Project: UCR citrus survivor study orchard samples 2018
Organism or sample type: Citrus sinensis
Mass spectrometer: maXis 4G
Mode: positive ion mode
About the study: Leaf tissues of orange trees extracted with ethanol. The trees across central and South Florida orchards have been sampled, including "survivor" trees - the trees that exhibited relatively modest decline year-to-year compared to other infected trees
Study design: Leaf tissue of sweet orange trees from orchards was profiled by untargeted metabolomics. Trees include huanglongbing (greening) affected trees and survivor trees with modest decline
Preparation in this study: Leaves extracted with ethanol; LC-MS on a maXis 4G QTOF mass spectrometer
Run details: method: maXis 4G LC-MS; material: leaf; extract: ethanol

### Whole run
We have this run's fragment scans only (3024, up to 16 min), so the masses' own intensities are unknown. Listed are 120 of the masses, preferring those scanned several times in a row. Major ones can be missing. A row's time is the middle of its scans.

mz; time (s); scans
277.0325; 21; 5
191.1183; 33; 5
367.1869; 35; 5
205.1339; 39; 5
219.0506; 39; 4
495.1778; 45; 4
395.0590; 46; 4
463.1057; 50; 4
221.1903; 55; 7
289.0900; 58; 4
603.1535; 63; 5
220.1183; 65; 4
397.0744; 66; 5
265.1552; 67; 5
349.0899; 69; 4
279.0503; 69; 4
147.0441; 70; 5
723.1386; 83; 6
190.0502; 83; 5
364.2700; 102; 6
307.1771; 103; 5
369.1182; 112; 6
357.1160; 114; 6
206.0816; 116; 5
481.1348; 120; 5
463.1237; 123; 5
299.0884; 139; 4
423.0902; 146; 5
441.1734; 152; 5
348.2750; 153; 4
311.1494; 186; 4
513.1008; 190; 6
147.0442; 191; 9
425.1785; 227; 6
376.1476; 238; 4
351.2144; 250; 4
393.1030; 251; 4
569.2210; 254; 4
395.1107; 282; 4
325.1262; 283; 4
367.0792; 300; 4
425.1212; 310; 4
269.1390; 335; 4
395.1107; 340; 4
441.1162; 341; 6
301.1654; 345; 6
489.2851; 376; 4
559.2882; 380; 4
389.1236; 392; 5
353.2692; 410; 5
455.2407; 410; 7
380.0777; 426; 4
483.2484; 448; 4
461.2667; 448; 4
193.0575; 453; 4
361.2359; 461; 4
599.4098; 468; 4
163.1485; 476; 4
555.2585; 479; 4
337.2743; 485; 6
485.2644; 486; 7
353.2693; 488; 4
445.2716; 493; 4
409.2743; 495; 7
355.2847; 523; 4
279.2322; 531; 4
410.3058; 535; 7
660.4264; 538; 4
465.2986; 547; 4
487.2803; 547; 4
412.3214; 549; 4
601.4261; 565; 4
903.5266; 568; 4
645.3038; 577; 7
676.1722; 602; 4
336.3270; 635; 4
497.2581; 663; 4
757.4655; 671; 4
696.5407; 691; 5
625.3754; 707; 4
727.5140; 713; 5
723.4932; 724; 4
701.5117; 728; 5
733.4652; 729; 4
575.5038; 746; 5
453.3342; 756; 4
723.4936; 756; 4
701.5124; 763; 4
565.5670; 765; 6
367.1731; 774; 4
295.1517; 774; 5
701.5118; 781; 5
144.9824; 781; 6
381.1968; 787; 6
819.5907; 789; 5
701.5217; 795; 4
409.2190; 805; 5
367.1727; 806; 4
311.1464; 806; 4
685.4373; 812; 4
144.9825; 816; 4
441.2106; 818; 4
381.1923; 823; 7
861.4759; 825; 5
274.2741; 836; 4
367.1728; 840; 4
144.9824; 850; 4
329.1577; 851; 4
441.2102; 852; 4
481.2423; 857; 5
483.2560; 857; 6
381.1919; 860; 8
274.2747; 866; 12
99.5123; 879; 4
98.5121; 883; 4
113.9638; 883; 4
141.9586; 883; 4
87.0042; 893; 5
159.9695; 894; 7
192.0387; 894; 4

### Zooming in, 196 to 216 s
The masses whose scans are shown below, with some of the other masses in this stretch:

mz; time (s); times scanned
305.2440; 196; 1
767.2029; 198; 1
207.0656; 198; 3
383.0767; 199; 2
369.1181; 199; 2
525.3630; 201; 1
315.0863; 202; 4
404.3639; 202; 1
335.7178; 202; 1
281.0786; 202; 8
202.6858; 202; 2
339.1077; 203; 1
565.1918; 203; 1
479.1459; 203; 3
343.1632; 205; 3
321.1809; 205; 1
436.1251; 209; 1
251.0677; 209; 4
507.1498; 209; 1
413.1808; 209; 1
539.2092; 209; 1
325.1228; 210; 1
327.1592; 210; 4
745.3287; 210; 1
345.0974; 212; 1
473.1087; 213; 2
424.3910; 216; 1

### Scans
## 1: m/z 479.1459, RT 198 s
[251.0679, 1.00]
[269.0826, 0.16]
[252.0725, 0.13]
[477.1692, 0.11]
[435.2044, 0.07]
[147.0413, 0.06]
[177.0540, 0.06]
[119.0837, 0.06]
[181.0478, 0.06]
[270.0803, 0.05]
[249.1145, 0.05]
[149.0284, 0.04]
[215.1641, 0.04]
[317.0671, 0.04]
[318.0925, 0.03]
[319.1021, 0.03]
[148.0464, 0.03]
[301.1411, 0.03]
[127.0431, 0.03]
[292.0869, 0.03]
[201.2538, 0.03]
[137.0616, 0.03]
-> Tentative composition C28H24NaO6+. A better scan would help confirm this. (p = 0.70).
Peak assignments: 251.0679 = C14H12NaO3+ | 181.0478 = C7H10NaO4+ | 177.0540 = C10H9O3+ | 147.0413 = C7H8NaO2+

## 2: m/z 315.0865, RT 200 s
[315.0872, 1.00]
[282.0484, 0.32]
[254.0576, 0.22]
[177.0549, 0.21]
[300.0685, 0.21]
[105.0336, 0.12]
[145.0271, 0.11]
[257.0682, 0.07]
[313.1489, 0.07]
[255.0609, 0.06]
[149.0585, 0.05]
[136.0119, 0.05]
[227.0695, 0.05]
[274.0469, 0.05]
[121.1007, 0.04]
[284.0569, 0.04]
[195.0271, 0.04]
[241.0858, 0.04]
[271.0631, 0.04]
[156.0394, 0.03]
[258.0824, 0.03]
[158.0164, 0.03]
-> Likely formula C17H14O6 ([M+H]+, ion C17H15O6+).

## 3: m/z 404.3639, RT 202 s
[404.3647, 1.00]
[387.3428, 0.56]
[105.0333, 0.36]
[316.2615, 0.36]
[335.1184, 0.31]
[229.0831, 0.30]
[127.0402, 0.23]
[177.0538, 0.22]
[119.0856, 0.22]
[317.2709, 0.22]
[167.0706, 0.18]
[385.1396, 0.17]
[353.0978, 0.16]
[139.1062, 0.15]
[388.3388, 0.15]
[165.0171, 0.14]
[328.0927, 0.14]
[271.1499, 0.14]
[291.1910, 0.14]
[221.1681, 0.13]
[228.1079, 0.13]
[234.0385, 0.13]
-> Fragments with one fitting formula: 167.0706 C9H11O3+, 119.0856 C9H11+.

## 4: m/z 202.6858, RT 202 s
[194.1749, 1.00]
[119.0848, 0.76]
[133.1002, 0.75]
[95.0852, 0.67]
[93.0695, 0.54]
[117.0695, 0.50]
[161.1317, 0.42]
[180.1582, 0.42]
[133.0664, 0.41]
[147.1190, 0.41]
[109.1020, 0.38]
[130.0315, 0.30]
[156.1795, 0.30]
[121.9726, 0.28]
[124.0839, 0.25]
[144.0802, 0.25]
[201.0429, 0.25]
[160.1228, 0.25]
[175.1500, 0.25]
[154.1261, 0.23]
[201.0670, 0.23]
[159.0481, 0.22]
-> Not annotated.

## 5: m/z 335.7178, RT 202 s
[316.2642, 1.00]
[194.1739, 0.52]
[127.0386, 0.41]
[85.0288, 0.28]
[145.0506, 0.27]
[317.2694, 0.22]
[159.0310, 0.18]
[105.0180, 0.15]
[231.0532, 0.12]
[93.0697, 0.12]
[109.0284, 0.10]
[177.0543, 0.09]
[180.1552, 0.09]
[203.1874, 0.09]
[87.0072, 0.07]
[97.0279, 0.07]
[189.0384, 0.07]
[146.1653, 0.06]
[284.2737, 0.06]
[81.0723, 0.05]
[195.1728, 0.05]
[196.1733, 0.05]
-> Fragments with one fitting formula: 127.0386 C6H7O3+, 109.0284 C6H5O2+, 105.0180 C3H5O4+, 93.0697 C7H9+, 87.0072 C3H3O3+, 85.0288 C4H5O2+.

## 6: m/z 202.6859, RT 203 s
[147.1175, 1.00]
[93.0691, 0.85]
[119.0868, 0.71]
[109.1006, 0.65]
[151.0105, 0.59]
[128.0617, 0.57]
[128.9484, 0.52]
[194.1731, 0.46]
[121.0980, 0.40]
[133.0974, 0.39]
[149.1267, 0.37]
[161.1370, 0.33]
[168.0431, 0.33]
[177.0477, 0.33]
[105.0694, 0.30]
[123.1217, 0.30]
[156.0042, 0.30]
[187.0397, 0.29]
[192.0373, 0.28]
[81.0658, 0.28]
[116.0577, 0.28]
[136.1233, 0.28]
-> No confident match or formula.

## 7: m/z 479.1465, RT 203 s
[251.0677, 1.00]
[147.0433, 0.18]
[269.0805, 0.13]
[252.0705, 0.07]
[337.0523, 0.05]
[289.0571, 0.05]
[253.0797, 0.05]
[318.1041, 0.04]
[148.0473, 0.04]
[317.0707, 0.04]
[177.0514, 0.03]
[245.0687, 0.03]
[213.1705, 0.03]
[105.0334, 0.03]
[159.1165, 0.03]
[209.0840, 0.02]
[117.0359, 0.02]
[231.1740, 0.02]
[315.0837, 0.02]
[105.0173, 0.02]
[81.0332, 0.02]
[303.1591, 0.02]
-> Ion formula C28H24NaO6+; adduct and structure open. A better scan would help confirm this. (p = 0.97).
Peak assignments: 269.0805 = C16H13O4+ | 251.0677 = C14H12NaO3+ | 147.0433 = C9H7O2+

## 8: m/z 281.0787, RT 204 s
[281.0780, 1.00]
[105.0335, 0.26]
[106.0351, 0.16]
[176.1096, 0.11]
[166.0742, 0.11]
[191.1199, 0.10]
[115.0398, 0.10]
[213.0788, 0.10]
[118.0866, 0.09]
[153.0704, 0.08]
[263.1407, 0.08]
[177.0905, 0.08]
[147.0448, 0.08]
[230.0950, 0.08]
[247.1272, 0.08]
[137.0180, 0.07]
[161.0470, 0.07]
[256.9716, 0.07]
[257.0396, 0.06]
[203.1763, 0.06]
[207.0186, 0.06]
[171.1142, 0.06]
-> Tentative composition C15H14NaO4+.

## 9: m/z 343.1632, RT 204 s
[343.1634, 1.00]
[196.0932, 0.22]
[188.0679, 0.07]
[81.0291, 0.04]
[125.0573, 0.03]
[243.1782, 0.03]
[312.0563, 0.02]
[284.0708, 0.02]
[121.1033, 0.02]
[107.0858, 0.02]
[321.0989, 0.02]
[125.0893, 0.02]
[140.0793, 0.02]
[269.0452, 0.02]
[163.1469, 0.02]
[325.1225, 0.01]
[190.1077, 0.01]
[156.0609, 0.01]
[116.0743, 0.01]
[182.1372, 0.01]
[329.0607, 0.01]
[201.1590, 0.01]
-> Tentative composition C17H24N2NaO4+. A better scan would help confirm this.

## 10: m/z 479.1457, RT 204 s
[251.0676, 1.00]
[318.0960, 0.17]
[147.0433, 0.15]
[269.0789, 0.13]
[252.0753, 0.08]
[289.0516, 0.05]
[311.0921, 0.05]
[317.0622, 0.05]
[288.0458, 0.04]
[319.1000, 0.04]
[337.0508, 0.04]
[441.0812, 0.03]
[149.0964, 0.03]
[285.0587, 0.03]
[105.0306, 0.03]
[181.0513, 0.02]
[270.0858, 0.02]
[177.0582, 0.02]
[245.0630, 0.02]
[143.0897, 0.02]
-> Ion formula C28H24NaO6+; adduct and structure open. A better scan would help confirm this. (p = 0.91).
Peak assignments: 311.0921 = C18H15O5+ | 269.0789 = C14H14NaO4+ | 251.0676 = C14H12NaO3+ | 147.0433 = C9H7O2+

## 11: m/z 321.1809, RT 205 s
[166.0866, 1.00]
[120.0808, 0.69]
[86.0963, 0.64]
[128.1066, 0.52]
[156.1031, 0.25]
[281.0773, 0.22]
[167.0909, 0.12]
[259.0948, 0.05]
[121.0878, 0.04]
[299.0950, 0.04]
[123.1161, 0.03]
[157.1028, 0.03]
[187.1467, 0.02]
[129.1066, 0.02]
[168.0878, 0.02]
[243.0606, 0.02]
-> Likely formula C17H24N2O4 ([M+H]+, ion C17H25N2O4+). (p = 0.97). Class: Carboxylic acids and derivatives.
Peak assignments: 166.0866 = C9H12NO2+ | 128.1066 = C7H14NO+ | 120.0808 = C8H10N+ | 86.0963 = C5H12N+
Possible structures for C17H24N2O4 [M+H]+ (probability): 0.20 CC(=O)NC(CC(C)C)C(=O)NC(Cc1ccccc1)C(=O)O | 0.16 CCC(C)C(NC(C)=O)C(=O)NC(Cc1ccccc1)C(=O)O (in silico) | 0.64 something else

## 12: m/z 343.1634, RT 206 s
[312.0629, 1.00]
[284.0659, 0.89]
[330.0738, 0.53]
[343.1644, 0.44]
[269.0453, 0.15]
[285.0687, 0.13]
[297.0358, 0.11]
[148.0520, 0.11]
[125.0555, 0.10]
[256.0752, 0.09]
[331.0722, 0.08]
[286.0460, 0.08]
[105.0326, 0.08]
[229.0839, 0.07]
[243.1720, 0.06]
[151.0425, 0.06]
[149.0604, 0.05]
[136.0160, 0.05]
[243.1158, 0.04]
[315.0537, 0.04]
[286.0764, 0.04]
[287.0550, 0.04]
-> Comes out with scan 11, and together they fit one molecule, C17H24N2O4, as [M+H]+ there and [M+Na]+ here. So this ion is probably C17H24N2NaO4+.

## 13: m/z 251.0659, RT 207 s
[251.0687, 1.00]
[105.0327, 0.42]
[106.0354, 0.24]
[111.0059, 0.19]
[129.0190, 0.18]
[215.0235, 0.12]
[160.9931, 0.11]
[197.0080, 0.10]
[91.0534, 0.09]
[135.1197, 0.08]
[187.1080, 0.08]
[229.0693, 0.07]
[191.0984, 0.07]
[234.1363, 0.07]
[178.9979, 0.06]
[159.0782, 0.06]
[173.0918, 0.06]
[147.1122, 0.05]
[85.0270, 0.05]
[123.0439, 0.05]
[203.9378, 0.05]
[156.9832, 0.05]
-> Fragments with one fitting formula: 173.0918 C7H13N2O3+, 123.0439 C7H7O2+.

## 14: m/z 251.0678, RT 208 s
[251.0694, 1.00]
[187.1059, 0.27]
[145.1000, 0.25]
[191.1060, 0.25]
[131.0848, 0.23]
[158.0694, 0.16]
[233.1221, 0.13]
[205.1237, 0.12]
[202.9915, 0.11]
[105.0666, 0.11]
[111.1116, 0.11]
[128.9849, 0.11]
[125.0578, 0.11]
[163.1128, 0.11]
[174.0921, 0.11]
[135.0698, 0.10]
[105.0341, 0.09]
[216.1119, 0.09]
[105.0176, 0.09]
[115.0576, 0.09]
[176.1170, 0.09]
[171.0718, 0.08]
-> Tentative composition C14H12NaO3+. May be an in-source fragment.

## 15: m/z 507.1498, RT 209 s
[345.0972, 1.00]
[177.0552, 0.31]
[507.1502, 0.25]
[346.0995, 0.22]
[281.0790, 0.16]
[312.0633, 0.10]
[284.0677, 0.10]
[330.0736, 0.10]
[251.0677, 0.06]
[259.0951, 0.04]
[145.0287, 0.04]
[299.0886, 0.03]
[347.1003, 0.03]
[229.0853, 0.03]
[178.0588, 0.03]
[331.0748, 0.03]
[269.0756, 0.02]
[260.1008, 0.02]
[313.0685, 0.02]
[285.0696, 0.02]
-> [M+H]+ of C24H26O12; a weak lead is COc1cc(-c2cc(=O)c3c(O)c(OC)c(OC)cc3o2)ccc1OC1OC(CO)C(O)C(O)C1O or something close to it. (p = 0.52). Class: Flavonoids.
Peak assignments: 507.1502 = C24H27O12+ (precursor) | 345.0972 = C18H17O7+ | 312.0633 = C17H12O6+• | 177.0552 = C10H9O3+

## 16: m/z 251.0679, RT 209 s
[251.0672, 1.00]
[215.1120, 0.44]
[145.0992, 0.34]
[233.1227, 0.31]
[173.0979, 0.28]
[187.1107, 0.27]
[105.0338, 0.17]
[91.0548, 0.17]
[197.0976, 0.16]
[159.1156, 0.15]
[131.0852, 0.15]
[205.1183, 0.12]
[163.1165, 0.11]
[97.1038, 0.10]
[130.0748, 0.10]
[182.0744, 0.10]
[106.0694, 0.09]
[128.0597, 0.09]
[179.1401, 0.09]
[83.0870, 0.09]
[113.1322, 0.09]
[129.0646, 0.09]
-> Tentative composition C14H12NaO3+. Some main peaks are unassigned, so the spectrum may be mixed.

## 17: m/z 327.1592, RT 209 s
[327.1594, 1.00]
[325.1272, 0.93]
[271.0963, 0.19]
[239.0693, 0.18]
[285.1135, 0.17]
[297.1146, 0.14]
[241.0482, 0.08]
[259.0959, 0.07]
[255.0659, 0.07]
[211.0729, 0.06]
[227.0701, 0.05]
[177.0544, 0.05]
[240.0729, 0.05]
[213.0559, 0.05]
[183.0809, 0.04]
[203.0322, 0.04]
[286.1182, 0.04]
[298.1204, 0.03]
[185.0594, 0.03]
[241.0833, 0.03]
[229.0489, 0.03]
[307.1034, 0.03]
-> Ion formula C20H23O4+; adduct and structure open. A better scan would help confirm this.

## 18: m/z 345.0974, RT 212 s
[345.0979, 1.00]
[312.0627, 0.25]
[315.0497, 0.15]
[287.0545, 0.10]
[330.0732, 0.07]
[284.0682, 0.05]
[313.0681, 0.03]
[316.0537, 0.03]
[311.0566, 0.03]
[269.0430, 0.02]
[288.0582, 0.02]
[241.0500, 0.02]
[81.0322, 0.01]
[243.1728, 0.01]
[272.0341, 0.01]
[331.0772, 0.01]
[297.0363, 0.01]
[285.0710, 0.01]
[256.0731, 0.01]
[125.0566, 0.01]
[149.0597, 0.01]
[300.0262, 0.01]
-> Ion formula C18H17O7+; adduct and structure open. (p = 1.00). Class: Flavonoids.
Peak assignments: 345.0979 = C18H17O7+ (precursor) | 330.0732 = C17H14O7+• | 315.0497 = C16H11O7+ loss of C2H6 | 312.0627 = C17H12O6+• | 287.0545 = C15H11O6+ loss of C3H6O | 284.0682 = C16H12O5+• | 241.0500 = C14H9O4+

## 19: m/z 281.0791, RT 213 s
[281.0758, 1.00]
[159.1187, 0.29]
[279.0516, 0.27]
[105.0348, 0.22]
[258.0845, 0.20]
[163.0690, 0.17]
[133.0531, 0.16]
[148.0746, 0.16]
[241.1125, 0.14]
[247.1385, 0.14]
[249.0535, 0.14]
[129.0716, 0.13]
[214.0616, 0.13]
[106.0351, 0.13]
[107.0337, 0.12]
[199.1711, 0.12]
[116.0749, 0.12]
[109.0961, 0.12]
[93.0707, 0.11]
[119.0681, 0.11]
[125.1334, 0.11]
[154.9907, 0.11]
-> Neutral losses: CH4O to 249.0535. Fragments with one fitting formula: 107.0337 C3H7O4+.

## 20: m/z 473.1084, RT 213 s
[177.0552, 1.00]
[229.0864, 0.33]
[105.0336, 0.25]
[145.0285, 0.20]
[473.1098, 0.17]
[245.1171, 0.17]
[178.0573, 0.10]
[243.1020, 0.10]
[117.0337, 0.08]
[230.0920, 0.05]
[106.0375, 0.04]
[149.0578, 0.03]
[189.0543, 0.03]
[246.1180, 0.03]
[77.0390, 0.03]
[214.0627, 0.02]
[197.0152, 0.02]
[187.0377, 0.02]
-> Tentative composition C23H21O11+. (p = 0.58).
Peak assignments: 473.1098 = C23H21O11+ (precursor) | 245.1171 = C15H17O3+ | 243.1020 = C15H15O3+ | 229.0864 = C14H13O3+ | 177.0552 = C10H9O3+ | 145.0285 = C9H5O2+ | 117.0337 = C8H5O+ | 105.0336 = C7H5O+

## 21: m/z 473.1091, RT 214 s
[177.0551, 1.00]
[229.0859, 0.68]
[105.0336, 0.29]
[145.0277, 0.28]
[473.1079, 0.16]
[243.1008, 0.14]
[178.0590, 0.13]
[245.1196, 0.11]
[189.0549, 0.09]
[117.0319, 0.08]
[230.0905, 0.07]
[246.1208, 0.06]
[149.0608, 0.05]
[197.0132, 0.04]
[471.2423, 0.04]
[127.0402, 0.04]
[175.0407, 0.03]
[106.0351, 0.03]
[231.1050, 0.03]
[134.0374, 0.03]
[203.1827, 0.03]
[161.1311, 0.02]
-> Tentative composition C23H21O11+. (p = 0.58).
Peak assignments: 473.1079 = C23H21O11+ (precursor) | 243.1008 = C15H15O3+ | 229.0859 = C14H13O3+ | 189.0549 = C11H9O3+ | 177.0551 = C10H9O3+ | 145.0277 = C9H5O2+ | 105.0336 = C7H5O+

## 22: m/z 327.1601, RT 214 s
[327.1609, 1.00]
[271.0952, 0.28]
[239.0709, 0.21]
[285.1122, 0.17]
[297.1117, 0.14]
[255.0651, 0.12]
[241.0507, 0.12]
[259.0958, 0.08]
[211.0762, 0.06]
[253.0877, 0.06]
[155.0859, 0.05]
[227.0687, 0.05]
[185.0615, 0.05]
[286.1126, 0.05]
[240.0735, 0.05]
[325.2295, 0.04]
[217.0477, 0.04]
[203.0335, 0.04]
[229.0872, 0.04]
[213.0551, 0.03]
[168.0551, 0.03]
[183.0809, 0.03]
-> Likely formula C20H22O4 ([M+H]+, ion C20H23O4+). (p = 0.97).
Peak assignments: 327.1609 = C20H23O4+ (precursor) | 297.1117 = C18H17O4+ loss of C2H6 | 285.1122 = C17H17O4+ loss of C3H6 | 259.0958 = C15H15O4+ loss of C5H8 | 255.0651 = C15H11O4+ loss of C5H12 | 239.0709 = C15H11O3+ loss of C5H12O | 213.0551 = C13H9O3+ | 211.0762 = C14H11O2+ | 203.0335 = C11H7O4+ | 183.0809 = C13H11O+ | 155.0859 = C12H11+
Possible structures for C20H22O4 [M+H]+ (probability): 0.29 Dentatin, C=CC(C)(C)c1c2c(c(OC)c3ccc(=O)oc13)C=CC(C)(C)O2 | 0.17 C=CC(C)(C)c1c(OC)c2c(c3ccc(=O)oc13)OC(C)(C)C=C2 | 0.54 something else

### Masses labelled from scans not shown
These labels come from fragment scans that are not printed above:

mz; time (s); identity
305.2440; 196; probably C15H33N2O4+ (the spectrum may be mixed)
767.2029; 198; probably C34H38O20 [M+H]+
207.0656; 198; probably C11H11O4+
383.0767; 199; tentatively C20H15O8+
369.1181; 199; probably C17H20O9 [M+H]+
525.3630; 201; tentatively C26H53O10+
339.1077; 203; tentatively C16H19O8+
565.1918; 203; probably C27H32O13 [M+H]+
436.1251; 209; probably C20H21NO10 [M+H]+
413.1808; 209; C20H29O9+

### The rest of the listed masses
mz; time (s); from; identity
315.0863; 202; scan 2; probably C17H14O6 [M+H]+
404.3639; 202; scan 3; unknown
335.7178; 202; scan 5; unknown
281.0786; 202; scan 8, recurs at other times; tentatively C15H14NaO4+ (perhaps background, or a peak's tail)
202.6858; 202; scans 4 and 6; unknown
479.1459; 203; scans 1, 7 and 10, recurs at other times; tentatively C28H24NaO6+ (perhaps background, or a peak's tail)
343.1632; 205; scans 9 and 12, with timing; probably [M+Na]+ of the molecule that gives 321.1809 (C17H24N2O4)
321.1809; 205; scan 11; probably C17H24N2O4 [M+H]+
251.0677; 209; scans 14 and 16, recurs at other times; tentatively C14H12NaO3+ (perhaps background, or a peak's tail)
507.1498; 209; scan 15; tentatively COc1cc(-c2cc(=O)c3c(O)c(OC)c(OC)cc3o2)ccc1OC1OC(CO)C(O)C(O)C1O or an isomer, C24H26O12 [M+H]+
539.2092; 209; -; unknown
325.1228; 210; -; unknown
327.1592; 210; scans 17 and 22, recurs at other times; probably C20H22O4 [M+H]+ (perhaps background, or a peak's tail)
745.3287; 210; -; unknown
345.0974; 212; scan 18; C18H17O7+
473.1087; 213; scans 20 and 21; tentatively C23H21O11+
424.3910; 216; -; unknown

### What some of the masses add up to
- At 205 s, 2 masses probably come from one molecule, C17H24N2O4: 321.1809 [M+H]+ and 343.1632 [M+Na]+.